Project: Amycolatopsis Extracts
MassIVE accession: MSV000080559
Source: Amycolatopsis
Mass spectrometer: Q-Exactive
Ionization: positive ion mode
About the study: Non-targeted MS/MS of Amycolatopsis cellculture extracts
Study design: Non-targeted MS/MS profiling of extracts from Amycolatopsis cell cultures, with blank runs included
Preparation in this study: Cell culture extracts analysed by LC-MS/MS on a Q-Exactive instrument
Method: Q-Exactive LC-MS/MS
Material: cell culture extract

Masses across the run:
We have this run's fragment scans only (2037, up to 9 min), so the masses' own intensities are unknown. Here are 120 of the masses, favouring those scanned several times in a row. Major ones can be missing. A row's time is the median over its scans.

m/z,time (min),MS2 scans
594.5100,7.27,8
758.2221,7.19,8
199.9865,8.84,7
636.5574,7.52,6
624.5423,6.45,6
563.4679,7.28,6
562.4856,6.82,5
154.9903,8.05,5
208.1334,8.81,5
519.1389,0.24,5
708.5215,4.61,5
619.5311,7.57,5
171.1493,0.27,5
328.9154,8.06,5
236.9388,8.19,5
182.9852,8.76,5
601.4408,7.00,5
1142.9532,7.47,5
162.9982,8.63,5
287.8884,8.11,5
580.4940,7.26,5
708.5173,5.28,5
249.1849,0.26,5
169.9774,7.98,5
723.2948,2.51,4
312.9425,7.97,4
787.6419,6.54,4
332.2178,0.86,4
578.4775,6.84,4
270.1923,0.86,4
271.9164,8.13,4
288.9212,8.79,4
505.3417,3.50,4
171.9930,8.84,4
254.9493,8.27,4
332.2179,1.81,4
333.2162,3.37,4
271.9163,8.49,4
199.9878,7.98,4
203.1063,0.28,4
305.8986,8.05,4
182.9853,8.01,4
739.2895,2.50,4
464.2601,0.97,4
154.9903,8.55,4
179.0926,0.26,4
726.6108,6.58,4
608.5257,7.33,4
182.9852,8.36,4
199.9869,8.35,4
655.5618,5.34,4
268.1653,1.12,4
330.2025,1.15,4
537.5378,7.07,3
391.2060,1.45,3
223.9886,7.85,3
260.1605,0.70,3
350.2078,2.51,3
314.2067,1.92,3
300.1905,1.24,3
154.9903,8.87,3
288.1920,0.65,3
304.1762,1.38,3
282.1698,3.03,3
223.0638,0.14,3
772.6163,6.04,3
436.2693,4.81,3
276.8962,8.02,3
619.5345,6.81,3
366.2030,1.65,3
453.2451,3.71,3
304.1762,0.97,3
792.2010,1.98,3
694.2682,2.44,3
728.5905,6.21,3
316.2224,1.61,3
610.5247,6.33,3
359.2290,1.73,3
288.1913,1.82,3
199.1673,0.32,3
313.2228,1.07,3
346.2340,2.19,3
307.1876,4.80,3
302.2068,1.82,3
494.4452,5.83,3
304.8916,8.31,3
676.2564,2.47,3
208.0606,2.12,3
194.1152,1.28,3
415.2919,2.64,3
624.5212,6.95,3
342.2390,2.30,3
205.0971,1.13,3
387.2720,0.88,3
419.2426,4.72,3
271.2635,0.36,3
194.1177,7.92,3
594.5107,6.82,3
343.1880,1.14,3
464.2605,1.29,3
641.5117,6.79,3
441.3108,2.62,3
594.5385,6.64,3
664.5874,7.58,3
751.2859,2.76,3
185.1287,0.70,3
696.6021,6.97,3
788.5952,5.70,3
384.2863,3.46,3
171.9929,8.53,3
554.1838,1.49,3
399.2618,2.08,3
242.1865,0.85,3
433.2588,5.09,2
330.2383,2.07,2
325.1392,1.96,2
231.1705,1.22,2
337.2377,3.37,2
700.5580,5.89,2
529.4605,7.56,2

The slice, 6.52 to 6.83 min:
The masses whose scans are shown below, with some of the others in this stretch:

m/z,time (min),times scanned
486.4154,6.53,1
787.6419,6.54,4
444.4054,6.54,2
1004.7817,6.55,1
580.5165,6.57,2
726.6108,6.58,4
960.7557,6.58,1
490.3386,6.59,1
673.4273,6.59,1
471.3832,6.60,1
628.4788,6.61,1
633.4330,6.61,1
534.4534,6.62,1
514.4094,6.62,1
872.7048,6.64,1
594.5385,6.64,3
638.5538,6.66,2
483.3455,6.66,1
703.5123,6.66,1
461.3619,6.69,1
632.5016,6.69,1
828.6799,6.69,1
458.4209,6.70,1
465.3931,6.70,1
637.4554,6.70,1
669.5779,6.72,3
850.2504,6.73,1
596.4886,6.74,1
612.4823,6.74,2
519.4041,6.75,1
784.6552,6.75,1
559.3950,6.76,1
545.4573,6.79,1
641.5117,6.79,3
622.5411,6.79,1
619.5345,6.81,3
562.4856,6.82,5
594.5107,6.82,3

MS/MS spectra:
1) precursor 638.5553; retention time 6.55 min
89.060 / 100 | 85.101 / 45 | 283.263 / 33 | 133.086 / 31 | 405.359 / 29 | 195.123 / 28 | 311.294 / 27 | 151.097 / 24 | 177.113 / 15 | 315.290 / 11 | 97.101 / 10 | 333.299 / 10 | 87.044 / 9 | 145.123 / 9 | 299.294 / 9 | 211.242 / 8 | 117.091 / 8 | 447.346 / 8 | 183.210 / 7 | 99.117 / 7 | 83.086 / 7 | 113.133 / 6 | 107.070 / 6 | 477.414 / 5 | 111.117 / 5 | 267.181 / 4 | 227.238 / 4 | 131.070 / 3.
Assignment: Ion formula probably C35H76NO8+. A better scan would help confirm this. Confidence 0.64.
Peaks:
477.414 C27H57O6+ loss of C8H19NO2
405.359 C23H49O5+
333.299 C19H41O4+
315.290 C19H39O3+
311.294 C20H39O2+
299.294 C19H39O2+
283.263 C18H35O2+
267.181 C12H27O6+
227.238 C15H31O+
211.242 C15H31+
195.123 C8H19O5+
183.210 C13H27+
151.097 C6H15O4+
145.123 C8H17O2+
117.091 C6H13O2+
113.133 C8H17+
111.117 C8H15+
107.070 C4H11O3+
99.117 C7H15+
97.101 C7H13+
87.044 C4H7O2+
85.101 C6H13+
83.086 C6H11+
Possible structures for C35H72O8 [M+NH4]+ (probability):
CCCCCCCCCCCCCCOCC(C)OCC(C)OCC(C)OCC(C)OCC(C)OCC(C)OCC(C)O (in silico) 0.10
something else 0.90

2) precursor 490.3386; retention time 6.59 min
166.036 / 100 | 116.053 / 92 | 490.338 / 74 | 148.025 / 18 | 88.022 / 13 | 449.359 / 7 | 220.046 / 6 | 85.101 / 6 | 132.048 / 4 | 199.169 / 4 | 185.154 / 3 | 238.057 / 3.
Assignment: By mass alone: 85.101 C6H13+. Ranked ion formulas (unconfirmed): C26H52NO3S2+, score 0.19.

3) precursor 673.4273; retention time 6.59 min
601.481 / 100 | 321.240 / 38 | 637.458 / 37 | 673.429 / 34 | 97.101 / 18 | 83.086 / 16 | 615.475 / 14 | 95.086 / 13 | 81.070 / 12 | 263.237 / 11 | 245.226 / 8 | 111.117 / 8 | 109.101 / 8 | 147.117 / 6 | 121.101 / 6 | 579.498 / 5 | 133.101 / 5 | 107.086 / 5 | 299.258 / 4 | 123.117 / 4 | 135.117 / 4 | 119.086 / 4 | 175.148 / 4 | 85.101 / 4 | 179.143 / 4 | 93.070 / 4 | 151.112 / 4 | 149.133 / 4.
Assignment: By mass alone: 147.117 C11H15+, 121.101 C9H13+, 111.117 C8H15+, 109.101 C8H13+, 97.101 C7H13+, 95.086 C7H11+, 83.086 C6H11+, 81.070 C6H9+.

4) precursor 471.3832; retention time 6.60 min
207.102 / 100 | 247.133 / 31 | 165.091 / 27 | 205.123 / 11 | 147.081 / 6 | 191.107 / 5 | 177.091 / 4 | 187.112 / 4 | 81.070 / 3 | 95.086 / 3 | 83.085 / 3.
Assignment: The ion is C31H51O3+. Confidence 1.00. Class: Prenol lipids.
Peaks:
247.133 C15H19O3+
207.102 C12H15O3+
205.123 C13H17O2+
191.107 C12H15O2+
165.091 C10H13O2+
147.081 C10H11O+

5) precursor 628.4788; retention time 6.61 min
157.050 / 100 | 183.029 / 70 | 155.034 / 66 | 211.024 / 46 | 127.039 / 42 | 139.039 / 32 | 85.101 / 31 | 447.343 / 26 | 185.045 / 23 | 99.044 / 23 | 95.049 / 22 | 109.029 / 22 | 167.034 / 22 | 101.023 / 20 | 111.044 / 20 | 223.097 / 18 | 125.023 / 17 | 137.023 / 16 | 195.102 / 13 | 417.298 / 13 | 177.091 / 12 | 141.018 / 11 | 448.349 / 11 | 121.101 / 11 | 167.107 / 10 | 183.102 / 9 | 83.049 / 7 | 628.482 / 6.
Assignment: By mass alone: 157.050 C7H9O4+, 141.018 C6H5O4+, 139.039 C7H7O3+, 127.039 C6H7O3+, 125.023 C6H5O3+, 121.101 C9H13+, 111.044 C6H7O2+, 109.029 C6H5O2+, 101.023 C4H5O3+, 99.044 C5H7O2+, 95.049 C6H7O+, 85.101 C6H13+, 83.049 C5H7O+.

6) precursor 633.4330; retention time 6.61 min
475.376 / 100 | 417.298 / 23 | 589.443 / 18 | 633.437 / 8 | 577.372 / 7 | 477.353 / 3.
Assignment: Mass differences fit CO2 to 589.443. Ranked ion formulas (unconfirmed): C35H62NaO8+, score 0.50.

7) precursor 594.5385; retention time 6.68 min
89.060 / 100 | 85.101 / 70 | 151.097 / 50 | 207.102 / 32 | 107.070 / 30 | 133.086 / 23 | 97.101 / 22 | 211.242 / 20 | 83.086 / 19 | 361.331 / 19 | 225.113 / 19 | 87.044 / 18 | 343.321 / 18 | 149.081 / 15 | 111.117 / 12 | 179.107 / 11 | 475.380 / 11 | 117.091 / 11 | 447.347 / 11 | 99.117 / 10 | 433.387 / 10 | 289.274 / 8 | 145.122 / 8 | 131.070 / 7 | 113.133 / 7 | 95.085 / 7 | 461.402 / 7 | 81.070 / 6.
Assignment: By mass alone: 151.097 C6H15O4+, 145.122 C8H17O2+, 133.086 C6H13O3+, 131.070 C6H11O3+, 117.091 C6H13O2+, 113.133 C8H17+, 111.117 C8H15+, 107.070 C4H11O3+, 99.117 C7H15+, 97.101 C7H13+, 95.085 C7H11+, 89.060 C4H9O2+, 87.044 C4H7O2+, 85.101 C6H13+, 83.086 C6H11+, 81.070 C6H9+. Often a marker: 133.086 (polyethylene glycol unit), 89.060 (polyethylene glycol unit); isomers are possible.

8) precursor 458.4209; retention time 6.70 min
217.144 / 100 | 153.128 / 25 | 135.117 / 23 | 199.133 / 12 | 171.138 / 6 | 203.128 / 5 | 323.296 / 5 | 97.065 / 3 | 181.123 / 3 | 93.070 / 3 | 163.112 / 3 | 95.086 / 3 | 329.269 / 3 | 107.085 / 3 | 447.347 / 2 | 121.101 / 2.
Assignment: The ion is C27H56NO4+. Confidence 0.97. Class: Fatty Acyls.
Peaks:
217.144 C11H21O4+
203.128 C10H19O4+
199.133 C11H19O3+
171.138 C10H19O2+
153.128 C10H17O+
135.117 C10H15+

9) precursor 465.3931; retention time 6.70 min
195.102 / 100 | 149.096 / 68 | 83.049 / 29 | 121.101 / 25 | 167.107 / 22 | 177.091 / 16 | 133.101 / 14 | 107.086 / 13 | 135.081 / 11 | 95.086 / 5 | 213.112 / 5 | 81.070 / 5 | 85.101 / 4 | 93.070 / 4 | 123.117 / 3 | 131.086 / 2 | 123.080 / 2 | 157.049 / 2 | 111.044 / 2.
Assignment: Ion formula probably C29H53O4+. Confidence 0.58.
Peaks:
213.112 C11H17O4+
195.102 C11H15O3+
177.091 C11H13O2+
167.107 C10H15O2+
149.096 C10H13O+
135.081 C9H11O+
133.101 C10H13+
121.101 C9H13+
107.086 C8H11+
95.086 C7H11+
93.070 C7H9+
85.101 C6H13+
83.049 C5H7O+
81.070 C6H9+

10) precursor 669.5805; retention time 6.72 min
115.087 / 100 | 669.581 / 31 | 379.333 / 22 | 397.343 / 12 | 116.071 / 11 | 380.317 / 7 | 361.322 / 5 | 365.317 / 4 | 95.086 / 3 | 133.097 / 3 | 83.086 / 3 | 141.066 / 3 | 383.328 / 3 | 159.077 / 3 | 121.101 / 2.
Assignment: Ion C39H77N2O6+, likely [M+H]+ of C39H76N2O6; structure open. Confidence 0.89. Class: Carboxylic acids and derivatives. A better scan would help confirm this.
Peaks:
669.581 C39H77N2O6+ (precursor)
397.343 C23H45N2O3+
380.317 C23H42NO3+
379.333 C23H43N2O2+
365.317 C22H41N2O2+
361.322 C23H41N2O+
116.071 C5H10NO2+
115.087 C5H11N2O+

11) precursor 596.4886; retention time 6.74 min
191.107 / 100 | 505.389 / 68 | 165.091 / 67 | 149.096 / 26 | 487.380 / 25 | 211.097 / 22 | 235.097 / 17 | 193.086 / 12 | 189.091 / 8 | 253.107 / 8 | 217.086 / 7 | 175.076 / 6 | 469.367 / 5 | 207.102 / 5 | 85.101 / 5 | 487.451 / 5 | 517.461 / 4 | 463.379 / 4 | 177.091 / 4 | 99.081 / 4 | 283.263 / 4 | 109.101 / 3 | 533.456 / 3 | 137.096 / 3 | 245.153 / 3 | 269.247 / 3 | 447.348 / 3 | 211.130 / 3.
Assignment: Ion C35H66NO6+, likely [M+NH4]+ of C35H62O6; structure open. Confidence 0.82.
Peaks:
517.461 C34H61O3+ loss of CH5NO3
487.451 C33H59O2+ loss of C2H7NO4
463.379 C29H51O4+ loss of C6H15NO2
253.107 C13H17O5+
235.097 C13H15O4+
217.086 C13H13O3+
211.097 C11H15O4+
207.102 C12H15O3+
193.086 C11H13O3+
191.107 C12H15O2+
189.091 C12H13O2+
177.091 C11H13O2+
175.076 C11H11O2+
165.091 C10H13O2+
149.096 C10H13O+
85.101 C6H13+
Possible structures for C35H62O6 [M+NH4]+ (probability):
CCCCCCCCCCCCCCCCCCOC(=O)CC1OC2OC3(C)CCC4C(C)CCC(C1C)C24OO3 0.28
CCCCCCCCCOc1c(O)c(OC(=O)O)c(CCCCC)c(CCCCC)c1OCCCCCCCCC 0.06
something else 0.66

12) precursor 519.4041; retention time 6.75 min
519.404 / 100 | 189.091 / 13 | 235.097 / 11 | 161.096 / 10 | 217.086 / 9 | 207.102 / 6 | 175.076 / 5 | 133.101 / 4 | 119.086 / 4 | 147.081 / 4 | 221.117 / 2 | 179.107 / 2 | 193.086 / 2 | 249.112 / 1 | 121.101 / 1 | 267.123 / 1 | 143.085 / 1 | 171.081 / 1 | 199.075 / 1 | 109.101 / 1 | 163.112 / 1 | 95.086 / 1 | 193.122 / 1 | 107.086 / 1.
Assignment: Ion formula probably C32H55O5+. Confidence 0.70.
Peaks:
519.404 C32H55O5+ (precursor)
267.123 C14H19O5+
249.112 C14H17O4+
235.097 C13H15O4+
221.117 C13H17O3+
217.086 C13H13O3+
207.102 C12H15O3+
199.075 C13H11O2+
193.122 C12H17O2+
193.086 C11H13O3+
189.091 C12H13O2+
179.107 C11H15O2+
175.076 C11H11O2+
171.081 C12H11O+
163.112 C11H15O+
161.096 C11H13O+
147.081 C10H11O+
143.085 C11H11+
133.101 C10H13+
121.101 C9H13+
119.086 C9H11+
109.101 C8H13+
95.086 C7H11+

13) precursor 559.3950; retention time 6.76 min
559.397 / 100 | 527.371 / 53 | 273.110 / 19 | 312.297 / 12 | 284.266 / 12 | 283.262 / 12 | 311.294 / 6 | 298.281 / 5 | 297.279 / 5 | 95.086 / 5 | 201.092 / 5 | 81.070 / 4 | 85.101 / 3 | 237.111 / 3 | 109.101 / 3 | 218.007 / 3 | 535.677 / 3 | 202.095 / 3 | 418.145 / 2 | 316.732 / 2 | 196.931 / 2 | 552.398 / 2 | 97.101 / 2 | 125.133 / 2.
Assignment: By mass alone: 109.101 C8H13+, 95.086 C7H11+, 85.101 C6H13+, 81.070 C6H9+.

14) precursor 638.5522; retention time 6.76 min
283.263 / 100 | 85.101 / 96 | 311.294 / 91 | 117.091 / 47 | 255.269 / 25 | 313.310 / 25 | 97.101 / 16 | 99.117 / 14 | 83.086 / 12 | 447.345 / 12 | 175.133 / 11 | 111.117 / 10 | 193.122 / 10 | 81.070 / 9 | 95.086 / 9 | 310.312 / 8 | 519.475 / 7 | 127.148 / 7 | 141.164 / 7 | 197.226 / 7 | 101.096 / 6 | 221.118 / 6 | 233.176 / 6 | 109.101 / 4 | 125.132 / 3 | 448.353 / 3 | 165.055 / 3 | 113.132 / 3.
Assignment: Ranked ion formulas (unconfirmed): C42H72NO3+, score 0.72. Under C42H72NO3+: assigned ions: 313.310 C20H41O2+, 311.294 C20H39O2+, 310.312 C20H40NO+, 283.263 C18H35O2+, 255.269 C17H35O+, 221.118 C13H17O3+, 197.226 C14H29+, 193.122 C12H17O2+, 175.133 C9H19O3+, 141.164 C10H21+, 127.148 C9H19+, 117.091 C6H13O2+, 111.117 C8H15+, 101.096 C6H13O+, 99.117 C7H15+, 97.101 C7H13+, 95.086 C7H11+, 85.101 C6H13+, 83.086 C6H11+, 81.070 C6H9+.

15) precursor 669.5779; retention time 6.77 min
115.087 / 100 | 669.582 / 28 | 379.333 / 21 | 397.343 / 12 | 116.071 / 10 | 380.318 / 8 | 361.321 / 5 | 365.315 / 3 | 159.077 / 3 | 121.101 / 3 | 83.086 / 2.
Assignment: Ion C39H77N2O6+, likely [M+H]+ of C39H76N2O6; structure open. Confidence 0.99. Class: Carboxylic acids and derivatives.
Peaks:
669.582 C39H77N2O6+ (precursor)
397.343 C23H45N2O3+
380.318 C23H42NO3+
379.333 C23H43N2O2+
361.321 C23H41N2O+
116.071 C5H10NO2+
115.087 C5H11N2O+
Possible structures for C39H76N2O6 [M+H]+ (probability):
CCCCCCCCCCCCCCCC(CC(=O)NC(CCCN)C(=O)O)OC(=O)CC(O)CCCCCCCCCCCCC (in silico) 0.06
CC(C)CCCCCCCCCCCC(O)CC(=O)OC(CCCCCCCCCCCC(C)C)CC(=O)NC(CCCN)C(=O)O (in silico) 0.04
something else 0.90

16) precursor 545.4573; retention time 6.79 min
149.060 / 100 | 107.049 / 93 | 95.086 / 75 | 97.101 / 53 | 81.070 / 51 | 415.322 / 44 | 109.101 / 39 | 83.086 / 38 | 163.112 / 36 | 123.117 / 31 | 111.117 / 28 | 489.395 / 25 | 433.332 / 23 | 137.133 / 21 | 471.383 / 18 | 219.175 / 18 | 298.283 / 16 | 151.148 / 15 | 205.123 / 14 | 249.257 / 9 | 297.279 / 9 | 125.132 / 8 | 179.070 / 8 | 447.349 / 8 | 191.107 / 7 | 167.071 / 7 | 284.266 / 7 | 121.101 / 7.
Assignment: The ion is C35H61O4+. Confidence 0.98.
Peaks:
489.395 C31H53O4+ loss of C4H8
471.383 C31H51O3+ loss of C4H10O
447.349 C28H47O4+ loss of C7H14
433.332 C27H45O4+ loss of C8H16
415.322 C27H43O3+ loss of C8H18O
297.279 C19H37O2+
249.257 C18H33+
219.175 C15H23O+
205.123 C13H17O2+
191.107 C12H15O2+
179.070 C10H11O3+
167.071 C9H11O3+
163.112 C11H15O+
151.148 C11H19+
149.060 C9H9O2+
137.133 C10H17+
125.132 C9H17+
123.117 C9H15+
121.101 C9H13+
111.117 C8H15+
109.101 C8H13+
107.049 C7H7O+
97.101 C7H13+
95.086 C7H11+
83.086 C6H11+
81.070 C6H9+

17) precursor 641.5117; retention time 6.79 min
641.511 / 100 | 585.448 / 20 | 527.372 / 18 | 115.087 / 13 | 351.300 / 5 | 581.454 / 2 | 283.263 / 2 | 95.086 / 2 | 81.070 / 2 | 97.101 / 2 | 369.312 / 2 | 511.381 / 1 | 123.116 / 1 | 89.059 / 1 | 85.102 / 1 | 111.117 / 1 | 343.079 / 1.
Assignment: Ion formula probably C39H70NaO5+. This ion alone may not settle the call. Confidence 0.72.
Peaks:
641.511 C39H70NaO5+ (precursor)
585.448 C35H62NaO5+ loss of C4H8
581.454 C36H62NaO4+ loss of C3H8O
527.372 C31H52NaO5+ loss of C8H18
369.312 C24H42NaO+
283.263 C18H35O2+
123.116 C9H15+
111.117 C8H15+
97.101 C7H13+
95.086 C7H11+
85.102 C6H13+
81.070 C6H9+

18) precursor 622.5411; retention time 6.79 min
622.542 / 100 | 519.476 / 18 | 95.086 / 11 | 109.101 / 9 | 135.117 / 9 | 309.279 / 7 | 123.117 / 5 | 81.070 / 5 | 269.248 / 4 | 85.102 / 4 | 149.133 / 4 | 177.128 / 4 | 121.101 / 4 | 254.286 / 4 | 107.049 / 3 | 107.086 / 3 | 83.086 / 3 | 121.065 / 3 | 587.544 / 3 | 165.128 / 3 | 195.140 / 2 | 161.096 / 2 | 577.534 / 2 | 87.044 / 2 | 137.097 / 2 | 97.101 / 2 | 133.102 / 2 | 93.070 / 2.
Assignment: Ion C38H72NO5+, likely [M+H]+ of C38H71NO5; structure open. Confidence 0.71.
Peaks:
622.542 C38H72NO5+ (precursor)
519.476 C34H63O3+ loss of C4H9NO2
309.279 C20H37O2+
269.248 C17H33O2+
254.286 C17H36N+
177.128 C12H17O+
165.128 C11H17O+
161.096 C11H13O+
149.133 C11H17+
137.097 C9H13O+
135.117 C10H15+
133.102 C10H13+
123.117 C9H15+
121.101 C9H13+
121.065 C8H9O+
109.101 C8H13+
107.086 C8H11+
107.049 C7H7O+
97.101 C7H13+
95.086 C7H11+
93.070 C7H9+
87.044 C4H7O2+
85.102 C6H13+
83.086 C6H11+
81.070 C6H9+

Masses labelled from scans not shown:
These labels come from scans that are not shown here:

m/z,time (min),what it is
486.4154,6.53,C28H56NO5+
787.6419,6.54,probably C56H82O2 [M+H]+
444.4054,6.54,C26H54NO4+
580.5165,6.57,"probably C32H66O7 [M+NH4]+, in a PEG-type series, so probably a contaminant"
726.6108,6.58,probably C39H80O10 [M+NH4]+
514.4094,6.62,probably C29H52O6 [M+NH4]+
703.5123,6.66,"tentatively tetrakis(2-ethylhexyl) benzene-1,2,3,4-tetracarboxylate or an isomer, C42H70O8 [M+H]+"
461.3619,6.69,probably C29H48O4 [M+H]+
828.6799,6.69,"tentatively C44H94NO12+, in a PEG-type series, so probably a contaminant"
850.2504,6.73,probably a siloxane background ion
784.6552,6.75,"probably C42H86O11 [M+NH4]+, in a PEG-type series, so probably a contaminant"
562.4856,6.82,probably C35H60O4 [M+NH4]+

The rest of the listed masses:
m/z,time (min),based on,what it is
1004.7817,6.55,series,"likely a PEG-type polymer or detergent, in a series with steps of C2H4O"
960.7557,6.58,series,"likely a PEG-type polymer or detergent, in a series with steps of C2H4O"
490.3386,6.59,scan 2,unassigned
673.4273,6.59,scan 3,unassigned
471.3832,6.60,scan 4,C31H51O3+
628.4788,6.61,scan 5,unassigned
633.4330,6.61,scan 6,unassigned
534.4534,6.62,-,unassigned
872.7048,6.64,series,"likely a PEG-type polymer or detergent, in a series with steps of C2H4O"
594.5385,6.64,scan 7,unassigned
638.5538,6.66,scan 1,tentatively C35H76NO8+
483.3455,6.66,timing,probably [M+Na]+ of the molecule that gives 461.3619 (C29H48O4)
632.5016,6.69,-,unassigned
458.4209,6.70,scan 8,C27H56NO4+
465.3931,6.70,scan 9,tentatively C29H53O4+
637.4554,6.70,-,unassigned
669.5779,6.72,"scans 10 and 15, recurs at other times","probably C39H76N2O6 [M+H]+ (perhaps background, or a peak's tail)"
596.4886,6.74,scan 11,probably C35H62O6 [M+NH4]+
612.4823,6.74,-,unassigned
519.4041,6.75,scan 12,tentatively C32H55O5+
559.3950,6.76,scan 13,unassigned
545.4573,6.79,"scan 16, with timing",probably [M+H]+ of the molecule that gives 562.4856 (C35H60O4)
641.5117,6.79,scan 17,tentatively C39H70NaO5+
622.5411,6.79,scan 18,probably C38H71NO5 [M+H]+
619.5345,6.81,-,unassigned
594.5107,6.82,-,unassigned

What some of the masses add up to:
- At 6.69 min, 2 masses probably come from one molecule, C29H48O4: 461.3619 [M+H]+ and 483.3455 [M+Na]+.
- At 6.82 min, 2 masses probably come from one molecule, C35H60O4: 562.4856 [M+NH4]+ and 545.4573 [M+H]+.